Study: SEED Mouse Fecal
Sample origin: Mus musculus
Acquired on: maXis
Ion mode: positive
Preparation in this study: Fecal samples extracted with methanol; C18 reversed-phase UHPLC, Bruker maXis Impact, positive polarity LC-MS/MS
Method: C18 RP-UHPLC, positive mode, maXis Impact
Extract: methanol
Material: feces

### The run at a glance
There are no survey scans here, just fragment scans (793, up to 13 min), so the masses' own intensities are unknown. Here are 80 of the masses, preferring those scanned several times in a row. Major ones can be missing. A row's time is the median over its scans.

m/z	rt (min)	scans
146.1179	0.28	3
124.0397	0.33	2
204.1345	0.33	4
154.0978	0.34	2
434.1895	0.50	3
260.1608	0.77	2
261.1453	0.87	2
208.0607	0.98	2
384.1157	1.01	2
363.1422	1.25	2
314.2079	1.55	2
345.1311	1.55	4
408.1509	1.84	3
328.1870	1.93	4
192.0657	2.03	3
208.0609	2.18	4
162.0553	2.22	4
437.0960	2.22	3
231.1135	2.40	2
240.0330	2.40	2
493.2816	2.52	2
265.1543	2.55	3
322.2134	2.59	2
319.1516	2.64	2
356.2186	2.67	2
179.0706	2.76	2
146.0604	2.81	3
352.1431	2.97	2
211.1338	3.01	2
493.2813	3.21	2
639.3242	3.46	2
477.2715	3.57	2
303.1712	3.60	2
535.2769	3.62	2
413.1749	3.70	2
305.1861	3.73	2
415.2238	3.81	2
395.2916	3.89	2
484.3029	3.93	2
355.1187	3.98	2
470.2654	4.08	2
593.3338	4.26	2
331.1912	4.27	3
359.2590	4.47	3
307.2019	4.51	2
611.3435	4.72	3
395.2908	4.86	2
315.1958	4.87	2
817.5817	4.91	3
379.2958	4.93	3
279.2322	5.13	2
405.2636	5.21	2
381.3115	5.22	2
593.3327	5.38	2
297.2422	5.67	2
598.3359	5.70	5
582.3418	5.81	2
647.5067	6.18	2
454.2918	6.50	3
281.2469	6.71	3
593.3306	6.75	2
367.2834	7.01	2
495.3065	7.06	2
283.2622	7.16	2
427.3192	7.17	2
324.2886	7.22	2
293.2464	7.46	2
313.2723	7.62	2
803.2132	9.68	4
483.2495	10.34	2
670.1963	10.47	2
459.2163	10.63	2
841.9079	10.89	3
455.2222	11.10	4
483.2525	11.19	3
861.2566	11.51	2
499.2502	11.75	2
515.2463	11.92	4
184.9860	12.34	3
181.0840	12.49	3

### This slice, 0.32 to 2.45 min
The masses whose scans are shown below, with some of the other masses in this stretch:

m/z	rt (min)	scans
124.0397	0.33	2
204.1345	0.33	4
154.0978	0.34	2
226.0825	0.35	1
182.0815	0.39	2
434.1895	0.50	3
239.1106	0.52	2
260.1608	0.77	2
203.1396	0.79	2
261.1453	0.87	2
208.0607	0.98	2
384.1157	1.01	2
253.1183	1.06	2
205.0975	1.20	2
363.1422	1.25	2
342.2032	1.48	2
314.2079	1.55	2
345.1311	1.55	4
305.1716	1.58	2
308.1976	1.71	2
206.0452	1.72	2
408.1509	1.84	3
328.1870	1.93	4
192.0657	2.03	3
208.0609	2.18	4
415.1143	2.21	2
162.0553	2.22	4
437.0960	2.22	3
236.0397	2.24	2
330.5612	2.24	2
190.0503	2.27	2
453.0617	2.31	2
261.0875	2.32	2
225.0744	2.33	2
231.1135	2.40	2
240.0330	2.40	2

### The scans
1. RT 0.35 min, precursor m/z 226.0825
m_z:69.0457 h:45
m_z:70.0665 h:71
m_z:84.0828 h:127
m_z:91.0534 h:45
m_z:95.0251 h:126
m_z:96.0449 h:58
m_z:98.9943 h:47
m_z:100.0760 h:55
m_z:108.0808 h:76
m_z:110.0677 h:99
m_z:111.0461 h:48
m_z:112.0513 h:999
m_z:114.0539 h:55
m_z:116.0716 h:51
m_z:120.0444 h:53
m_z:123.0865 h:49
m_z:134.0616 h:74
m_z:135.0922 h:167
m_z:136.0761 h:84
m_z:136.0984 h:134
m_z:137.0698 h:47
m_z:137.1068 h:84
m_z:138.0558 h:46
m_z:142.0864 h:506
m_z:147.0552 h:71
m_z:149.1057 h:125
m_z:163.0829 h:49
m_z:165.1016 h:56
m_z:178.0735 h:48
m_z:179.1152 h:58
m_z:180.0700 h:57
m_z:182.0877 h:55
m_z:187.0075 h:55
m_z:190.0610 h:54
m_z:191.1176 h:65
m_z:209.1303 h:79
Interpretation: By mass alone: 116.0716 C5H10NO2+, 70.0665 C4H8N+. Tentative formulas, best first: C9H12N3O4+ 0.48. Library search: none.

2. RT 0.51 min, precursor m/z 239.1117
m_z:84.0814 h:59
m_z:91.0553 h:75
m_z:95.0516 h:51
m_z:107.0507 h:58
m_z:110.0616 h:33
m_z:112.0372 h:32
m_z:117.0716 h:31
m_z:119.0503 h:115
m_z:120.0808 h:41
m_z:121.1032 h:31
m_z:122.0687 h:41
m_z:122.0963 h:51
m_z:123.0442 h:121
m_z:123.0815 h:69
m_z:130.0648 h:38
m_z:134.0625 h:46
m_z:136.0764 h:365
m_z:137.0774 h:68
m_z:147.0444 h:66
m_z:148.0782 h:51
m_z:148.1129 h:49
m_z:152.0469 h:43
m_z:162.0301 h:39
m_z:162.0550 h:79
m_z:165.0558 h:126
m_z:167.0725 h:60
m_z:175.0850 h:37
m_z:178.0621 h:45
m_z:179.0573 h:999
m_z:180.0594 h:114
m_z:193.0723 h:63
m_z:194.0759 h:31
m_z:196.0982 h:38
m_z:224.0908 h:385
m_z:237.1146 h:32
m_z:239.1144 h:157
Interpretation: C10H15N4O3+; most likely C10H14N4O3 as [M+H]+. No structure assigned.
Peaks: 239.1144 precursor | 193.0723 C8H9N4O2+ (C2H6O lost) | 179.0573 C7H7N4O2+ (C3H8O lost) | 178.0621 C8H8N3O2+ (C2H7NO lost) | 162.0550 C9H8NO2+ (CH7N3O lost) | 136.0764 C8H10NO+ | 123.0815 C8H11O+ | 123.0442 C7H7O2+ | 122.0963 C8H12N+ | 120.0808 C8H10N+ | 119.0503 C8H7O+ | 107.0507 C7H7O+ | 91.0553 C7H7+ | 84.0814 C5H10N+

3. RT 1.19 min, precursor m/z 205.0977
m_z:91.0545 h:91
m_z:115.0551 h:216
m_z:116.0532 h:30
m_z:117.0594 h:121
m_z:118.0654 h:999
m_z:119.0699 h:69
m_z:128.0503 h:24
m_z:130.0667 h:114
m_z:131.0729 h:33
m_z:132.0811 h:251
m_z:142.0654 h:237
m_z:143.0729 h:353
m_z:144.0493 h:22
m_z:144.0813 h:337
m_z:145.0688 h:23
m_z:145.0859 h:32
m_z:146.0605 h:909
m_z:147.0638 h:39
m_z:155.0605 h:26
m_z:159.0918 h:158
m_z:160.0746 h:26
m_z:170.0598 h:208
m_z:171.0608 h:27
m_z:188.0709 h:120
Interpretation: Level 2: Tryptophan | C11H12N2O2 | [M+H]+ | NC(Cc1c[nH]c2ccccc12)C(=O)O.
Peaks: 188.0709 C11H10NO2+ (NH3 lost) | 170.0598 C11H8NO+ (H2O + NH3 lost) | 159.0918 C10H11N2+ tryptophan immonium | 146.0605 C9H8NO+ (C2H5NO lost) | 144.0813 C10H10N+ (CH3NO2 lost) | 142.0654 C10H8N+ (CH5NO2 lost) | 132.0811 C9H10N+ (*Cc1c[nH]c2ccccc12) | 130.0667 C9H8N+ indolylmethyl (quinolinium) | 118.0654 C8H8N+ (*c1c[nH]c2ccccc12) | 115.0551 C9H7+ (C2H6N2O2 lost) | 91.0545 C7H7+

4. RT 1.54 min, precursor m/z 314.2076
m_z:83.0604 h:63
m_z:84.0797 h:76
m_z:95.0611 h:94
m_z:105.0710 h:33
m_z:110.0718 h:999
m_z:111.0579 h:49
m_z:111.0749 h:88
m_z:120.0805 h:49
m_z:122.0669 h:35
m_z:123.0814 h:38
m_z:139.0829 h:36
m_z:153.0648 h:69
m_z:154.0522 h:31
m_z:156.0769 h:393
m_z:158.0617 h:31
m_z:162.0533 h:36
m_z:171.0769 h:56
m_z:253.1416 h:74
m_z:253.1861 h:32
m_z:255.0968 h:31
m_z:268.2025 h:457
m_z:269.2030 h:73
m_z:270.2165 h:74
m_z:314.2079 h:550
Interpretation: Composition C15H28N3O4+; not identified further.
Peaks: 314.2079 precursor | 270.2165 C14H28N3O2+ (CO2 lost) | 268.2025 C14H26N3O2+ (CH2O2 lost) | 253.1416 C14H21O4+ (CH7N3 lost) | 171.0769 C7H11N2O3+ | 156.0769 C6H10N3O2+ | 153.0648 C7H9N2O2+ | 120.0805 C8H10N+ | 110.0718 C5H8N3+ | 95.0611 C5H7N2+ | 84.0797 C5H10N+ | 83.0604 C4H7N2+

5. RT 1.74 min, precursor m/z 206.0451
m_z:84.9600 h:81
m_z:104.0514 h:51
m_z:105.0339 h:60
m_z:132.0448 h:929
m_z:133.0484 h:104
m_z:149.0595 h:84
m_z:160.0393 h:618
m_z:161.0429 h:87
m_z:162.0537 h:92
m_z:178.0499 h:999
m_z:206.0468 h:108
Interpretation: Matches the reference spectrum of xanthurenic acid. Formula C10H7NO4, ion [M+H]+, structure O=C(O)c1cc(O)c2cccc(O)c2n1.
Peaks: 206.0468 precursor | 178.0499 C9H8NO3+ (CO lost) | 160.0393 C9H6NO2+ (CH2O2 lost) | 132.0448 C8H6NO+ (C2H2O3 lost) | 104.0514 C7H6N+

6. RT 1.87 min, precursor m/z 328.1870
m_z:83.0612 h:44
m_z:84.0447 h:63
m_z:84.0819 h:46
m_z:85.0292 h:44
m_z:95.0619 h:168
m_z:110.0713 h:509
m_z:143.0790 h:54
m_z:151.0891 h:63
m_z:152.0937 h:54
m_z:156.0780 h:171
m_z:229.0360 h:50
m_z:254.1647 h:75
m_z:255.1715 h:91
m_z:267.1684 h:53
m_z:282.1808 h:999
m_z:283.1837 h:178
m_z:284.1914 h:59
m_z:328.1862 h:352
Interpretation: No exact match. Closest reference: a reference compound, CCCCCCCCC(=O)NC(Cc1c[nH]cn1)C(=O)O ([M+H]+ 296.1969), shifted by +31.9898 (+O2). (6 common, 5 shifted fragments) Likely C15H25N3O5, observed as [M+H]+. The scaffold is a hypothesis.
Peaks: 328.1862 precursor | 282.1808 C14H24N3O3+ (CH2O2 lost) | 267.1684 C14H23N2O3+ (CH3NO2 lost) | 255.1715 C13H23N2O3+ (C2H3NO2 lost) | 156.0780 C6H10N3O2+ | 110.0713 C5H8N3+ | 95.0619 C5H7N2+ | 84.0819 C5H10N+ | 84.0447 C4H6NO+ | 83.0612 C4H7N2+

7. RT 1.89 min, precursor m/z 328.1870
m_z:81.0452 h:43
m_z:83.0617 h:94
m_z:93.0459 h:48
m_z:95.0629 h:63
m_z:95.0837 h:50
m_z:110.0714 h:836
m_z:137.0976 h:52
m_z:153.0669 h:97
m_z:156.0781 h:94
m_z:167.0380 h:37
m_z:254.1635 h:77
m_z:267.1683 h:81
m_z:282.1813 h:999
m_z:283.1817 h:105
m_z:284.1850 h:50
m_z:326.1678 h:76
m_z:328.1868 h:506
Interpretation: Ion formula probably C15H26N3O5+.
Peaks: 328.1868 precursor | 282.1813 C14H24N3O3+ (CH2O2 lost) | 267.1683 C14H23N2O3+ (CH3NO2 lost) | 156.0781 C6H10N3O2+ | 153.0669 C7H9N2O2+ | 137.0976 C9H13O+ | 110.0714 C5H8N3+ | 93.0459 C5H5N2+ | 83.0617 C4H7N2+ | 81.0452 C4H5N2+

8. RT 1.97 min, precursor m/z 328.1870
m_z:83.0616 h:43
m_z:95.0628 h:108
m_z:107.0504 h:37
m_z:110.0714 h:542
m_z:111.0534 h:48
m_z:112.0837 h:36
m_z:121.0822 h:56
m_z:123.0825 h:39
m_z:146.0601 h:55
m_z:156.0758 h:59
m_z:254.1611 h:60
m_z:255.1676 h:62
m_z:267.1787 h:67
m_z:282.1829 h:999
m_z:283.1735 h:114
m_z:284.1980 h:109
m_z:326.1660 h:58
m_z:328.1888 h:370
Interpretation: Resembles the [M+H]+ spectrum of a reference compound (CCCCCCCCC(=O)NC(Cc1c[nH]cn1)C(=O)O, m/z 296.1969); the precursor differs by +O2. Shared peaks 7, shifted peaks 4. So [M+H]+ of C15H25N3O5. The link is tentative.
Peaks: 328.1888 precursor | 284.1980 C14H26N3O3+ (CO2 lost) | 282.1829 C14H24N3O3+ (CH2O2 lost) | 156.0758 C6H10N3O2+ | 110.0714 C5H8N3+ | 107.0504 C7H7O+ | 83.0616 C4H7N2+

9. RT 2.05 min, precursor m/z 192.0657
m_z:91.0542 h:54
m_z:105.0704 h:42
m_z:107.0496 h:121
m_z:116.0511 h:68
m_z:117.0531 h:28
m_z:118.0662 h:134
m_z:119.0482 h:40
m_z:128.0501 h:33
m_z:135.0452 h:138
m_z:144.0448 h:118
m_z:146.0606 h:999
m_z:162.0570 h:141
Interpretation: C10H10NO3+; most likely C10H9NO3 as [M+H]+. No structure assigned.
Peaks: 162.0570 C9H8NO2+ (CH2O lost) | 146.0606 C9H8NO+ (CH2O2 lost) | 144.0448 C9H6NO+ (CH4O2 lost) | 135.0452 C8H7O2+ (C2H3NO lost) | 119.0482 C8H7O+ (C2H3NO2 lost) | 118.0662 C8H8N+ (C2H2O3 lost) | 116.0511 C8H6N+ (C2H4O3 lost) | 107.0496 C7H7O+ (C3H3NO2 lost) | 105.0704 C8H9+ (C2HNO3 lost) | 91.0542 C7H7+

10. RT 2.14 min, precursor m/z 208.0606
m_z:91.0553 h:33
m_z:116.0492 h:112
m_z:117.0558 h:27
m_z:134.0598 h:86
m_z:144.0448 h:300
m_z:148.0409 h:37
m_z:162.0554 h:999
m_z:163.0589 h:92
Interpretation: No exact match. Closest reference: 2-oxo-1,2,3,4-tetrahydroquinoline-4-carboxylic acid, O=C1CC(C(=O)O)c2ccccc2N1 ([M+H]+ 192.0655), shifted by +15.9949 (+O). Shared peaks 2, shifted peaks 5. So [M+H]+ of C10H9NO4. Suggests an extra oxygen (hydroxylated or oxidized form). The scaffold is a hypothesis.
Peaks: 162.0554 C9H8NO2+ (CH2O2 lost) | 148.0409 C8H6NO2+ (C2H4O2 lost) | 144.0448 C9H6NO+ (CH2O2 + H2O lost) | 134.0598 C8H8NO+ (C2H2O3 lost) | 91.0553 C7H7+

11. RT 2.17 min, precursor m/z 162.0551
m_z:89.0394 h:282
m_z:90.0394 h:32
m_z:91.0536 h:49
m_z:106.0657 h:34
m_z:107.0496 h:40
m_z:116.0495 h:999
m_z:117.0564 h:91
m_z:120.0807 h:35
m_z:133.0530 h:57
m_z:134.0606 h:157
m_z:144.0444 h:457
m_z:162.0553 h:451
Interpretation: Composition C9H8NO2+; not identified further. May be an in-source fragment.
Peaks: 162.0553 precursor | 144.0444 C9H6NO+ (H2O lost) | 134.0606 C8H8NO+ (CO lost) | 116.0495 C8H6N+ (CH2O2 lost) | 107.0496 C7H7O+ (C2HNO lost) | 91.0536 C7H7+ (C2HNO2 lost) | 89.0394 C7H5+ (C2H3NO2 lost)

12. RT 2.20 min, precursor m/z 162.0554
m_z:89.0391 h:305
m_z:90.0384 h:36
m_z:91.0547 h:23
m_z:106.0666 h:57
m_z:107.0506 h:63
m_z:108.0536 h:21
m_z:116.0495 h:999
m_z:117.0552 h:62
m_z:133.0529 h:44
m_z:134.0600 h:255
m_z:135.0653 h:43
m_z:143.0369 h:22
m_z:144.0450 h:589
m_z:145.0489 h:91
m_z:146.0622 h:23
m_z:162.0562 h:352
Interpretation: Composition C9H8NO2+; not identified further. Class: Quinolines and derivatives. May be an in-source fragment.
Peaks: 162.0562 precursor | 144.0450 C9H6NO+ (H2O lost) | 134.0600 C8H8NO+ (CO lost) | 116.0495 C8H6N+ (CH2O2 lost) | 107.0506 C7H7O+ (C2HNO lost) | 106.0666 C7H8N+ (C2O2 lost) | 89.0391 C7H5+ (C2H3NO2 lost)

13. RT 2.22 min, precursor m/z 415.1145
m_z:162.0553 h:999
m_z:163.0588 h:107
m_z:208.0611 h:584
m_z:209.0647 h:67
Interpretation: Appears at about the same time as scan 10, and together they fit one molecule, C10H9NO4, as [M+H]+ there and [2M+H]+ here. So this ion is probably C20H19N2O8+.
Peaks: 208.0611 C10H10NO4+ | 162.0553 C9H8NO2+

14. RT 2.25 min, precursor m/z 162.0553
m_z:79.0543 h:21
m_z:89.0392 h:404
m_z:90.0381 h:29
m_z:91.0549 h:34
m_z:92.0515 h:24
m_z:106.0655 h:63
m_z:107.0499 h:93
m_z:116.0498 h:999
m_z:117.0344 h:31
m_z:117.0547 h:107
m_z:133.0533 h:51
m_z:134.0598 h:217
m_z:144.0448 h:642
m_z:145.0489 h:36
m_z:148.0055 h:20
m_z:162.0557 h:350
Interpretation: Composition C9H8NO2+; not identified further.
Peaks: 162.0557 precursor | 144.0448 C9H6NO+ (H2O lost) | 134.0598 C8H8NO+ (CO lost) | 116.0498 C8H6N+ (CH2O2 lost) | 107.0499 C7H7O+ (C2HNO lost) | 106.0655 C7H8N+ (C2O2 lost) | 89.0392 C7H5+ (C2H3NO2 lost)

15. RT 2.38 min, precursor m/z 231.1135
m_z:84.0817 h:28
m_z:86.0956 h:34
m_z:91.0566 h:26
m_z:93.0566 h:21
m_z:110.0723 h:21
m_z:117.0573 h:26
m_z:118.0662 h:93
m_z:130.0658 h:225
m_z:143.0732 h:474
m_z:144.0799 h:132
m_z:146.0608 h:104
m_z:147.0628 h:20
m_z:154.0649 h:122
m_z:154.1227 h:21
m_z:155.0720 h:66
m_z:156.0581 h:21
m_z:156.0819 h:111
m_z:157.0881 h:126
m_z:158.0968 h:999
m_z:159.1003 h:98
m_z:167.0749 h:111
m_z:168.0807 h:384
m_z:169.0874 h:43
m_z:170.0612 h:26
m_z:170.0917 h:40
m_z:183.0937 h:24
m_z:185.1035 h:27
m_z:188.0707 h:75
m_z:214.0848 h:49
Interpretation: C13H14N2O2, seen as [M+H]+. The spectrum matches Tetrahydroharman-3-carboxylic acid, CC1NC(C(=O)O)Cc2c1[nH]c1ccccc21 (MSI level 2).
Peaks: 214.0848 C13H12NO2+ (NH3 lost) | 188.0707 C11H10NO2+ (C2H5N lost) | 168.0807 C12H10N+ (CH5NO2 lost) | 158.0968 C11H12N+ (C2H3NO2 lost) | 156.0819 C11H10N+ (C2H5NO2 lost) | 154.0649 C11H8N+ (C2H7NO2 lost) | 146.0608 C9H8NO+ (C4H7NO lost) | 144.0799 C10H10N+ (C3H5NO2 lost) | 130.0658 C9H8N+ indolylmethyl (quinolinium) | 118.0662 C8H8N+

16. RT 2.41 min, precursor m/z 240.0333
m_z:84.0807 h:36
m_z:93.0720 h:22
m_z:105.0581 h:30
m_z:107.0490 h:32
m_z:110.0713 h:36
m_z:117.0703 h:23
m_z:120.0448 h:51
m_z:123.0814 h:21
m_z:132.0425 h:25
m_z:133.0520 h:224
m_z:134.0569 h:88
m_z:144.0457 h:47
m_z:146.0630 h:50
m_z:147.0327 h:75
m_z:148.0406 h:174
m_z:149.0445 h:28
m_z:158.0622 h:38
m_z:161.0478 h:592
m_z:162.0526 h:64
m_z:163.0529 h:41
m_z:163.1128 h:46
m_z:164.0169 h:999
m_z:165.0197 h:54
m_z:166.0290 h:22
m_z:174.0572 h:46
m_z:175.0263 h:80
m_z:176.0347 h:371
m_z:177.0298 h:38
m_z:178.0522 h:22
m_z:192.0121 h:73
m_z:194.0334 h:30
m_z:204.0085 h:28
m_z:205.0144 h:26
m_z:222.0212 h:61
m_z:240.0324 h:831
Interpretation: C10H10NO4S+; most likely C10H9NO4S as [M+H]+. No structure assigned.
Ranked candidates for C10H9NO4S [M+H]+: 4-hydroxy-3-methylsulfonyl-1H-quinolin-2-one, CS(=O)(=O)c1c(O)c2ccccc2[nH]c1=O 0.46 | not listed 0.54
Peaks: 240.0324 precursor | 222.0212 C10H8NO3S+ (H2O lost) | 192.0121 C9H6NO2S+ (CH4O2 lost) | 176.0347 C9H6NO3+ (CH4OS lost) | 174.0572 C10H8NO2+ (H2O2S lost) | 164.0169 C8H6NOS+ (C2H4O3 lost) | 148.0406 C8H6NO2+ (C2H4O2S lost) | 144.0457 C9H6NO+ (CH4O3S lost) | 120.0448 C7H6NO+

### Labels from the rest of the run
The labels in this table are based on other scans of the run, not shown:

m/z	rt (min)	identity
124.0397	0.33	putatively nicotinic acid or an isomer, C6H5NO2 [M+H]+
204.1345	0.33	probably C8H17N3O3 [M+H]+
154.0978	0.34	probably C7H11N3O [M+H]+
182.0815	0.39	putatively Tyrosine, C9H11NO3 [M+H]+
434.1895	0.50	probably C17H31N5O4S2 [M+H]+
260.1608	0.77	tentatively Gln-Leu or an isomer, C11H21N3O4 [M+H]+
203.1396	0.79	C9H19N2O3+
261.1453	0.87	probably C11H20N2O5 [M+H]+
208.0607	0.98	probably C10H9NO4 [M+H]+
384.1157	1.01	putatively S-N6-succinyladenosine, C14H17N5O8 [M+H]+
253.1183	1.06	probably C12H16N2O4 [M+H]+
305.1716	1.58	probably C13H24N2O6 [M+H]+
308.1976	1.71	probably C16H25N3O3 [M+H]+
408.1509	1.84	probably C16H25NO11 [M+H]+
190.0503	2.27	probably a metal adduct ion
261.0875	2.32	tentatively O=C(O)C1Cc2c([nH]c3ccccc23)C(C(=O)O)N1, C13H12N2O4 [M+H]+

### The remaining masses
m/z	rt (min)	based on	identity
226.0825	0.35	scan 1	no label
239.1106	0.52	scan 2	probably C10H14N4O3 [M+H]+
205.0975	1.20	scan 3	putatively Tryptophan, C11H12N2O2 [M+H]+
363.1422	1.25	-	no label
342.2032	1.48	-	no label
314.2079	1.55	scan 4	C15H28N3O4+
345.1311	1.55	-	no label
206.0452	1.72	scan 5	putatively xanthurenic acid, C10H7NO4 [M+H]+
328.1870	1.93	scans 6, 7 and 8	probably C15H25N3O5 [M+H]+
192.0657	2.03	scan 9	probably C10H9NO3 [M+H]+
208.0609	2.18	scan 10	probably C10H9NO4 [M+H]+
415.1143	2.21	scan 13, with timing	probably [2M+H]+ of the molecule that gives 208.0609 (C10H9NO4)
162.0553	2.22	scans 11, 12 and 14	C9H8NO2+
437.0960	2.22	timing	probably [2M+Na]+ of the molecule that gives 208.0609 (C10H9NO4)
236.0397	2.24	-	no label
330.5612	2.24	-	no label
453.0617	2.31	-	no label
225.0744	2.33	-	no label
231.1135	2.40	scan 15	putatively Tetrahydroharman-3-carboxylic acid, C13H14N2O2 [M+H]+
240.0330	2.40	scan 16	probably C10H9NO4S [M+H]+

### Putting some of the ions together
- At 2.18 min, 3 masses probably come from one molecule, C10H9NO4: 208.0609 [M+H]+, 415.1143 [2M+H]+ and 437.0960 [2M+Na]+.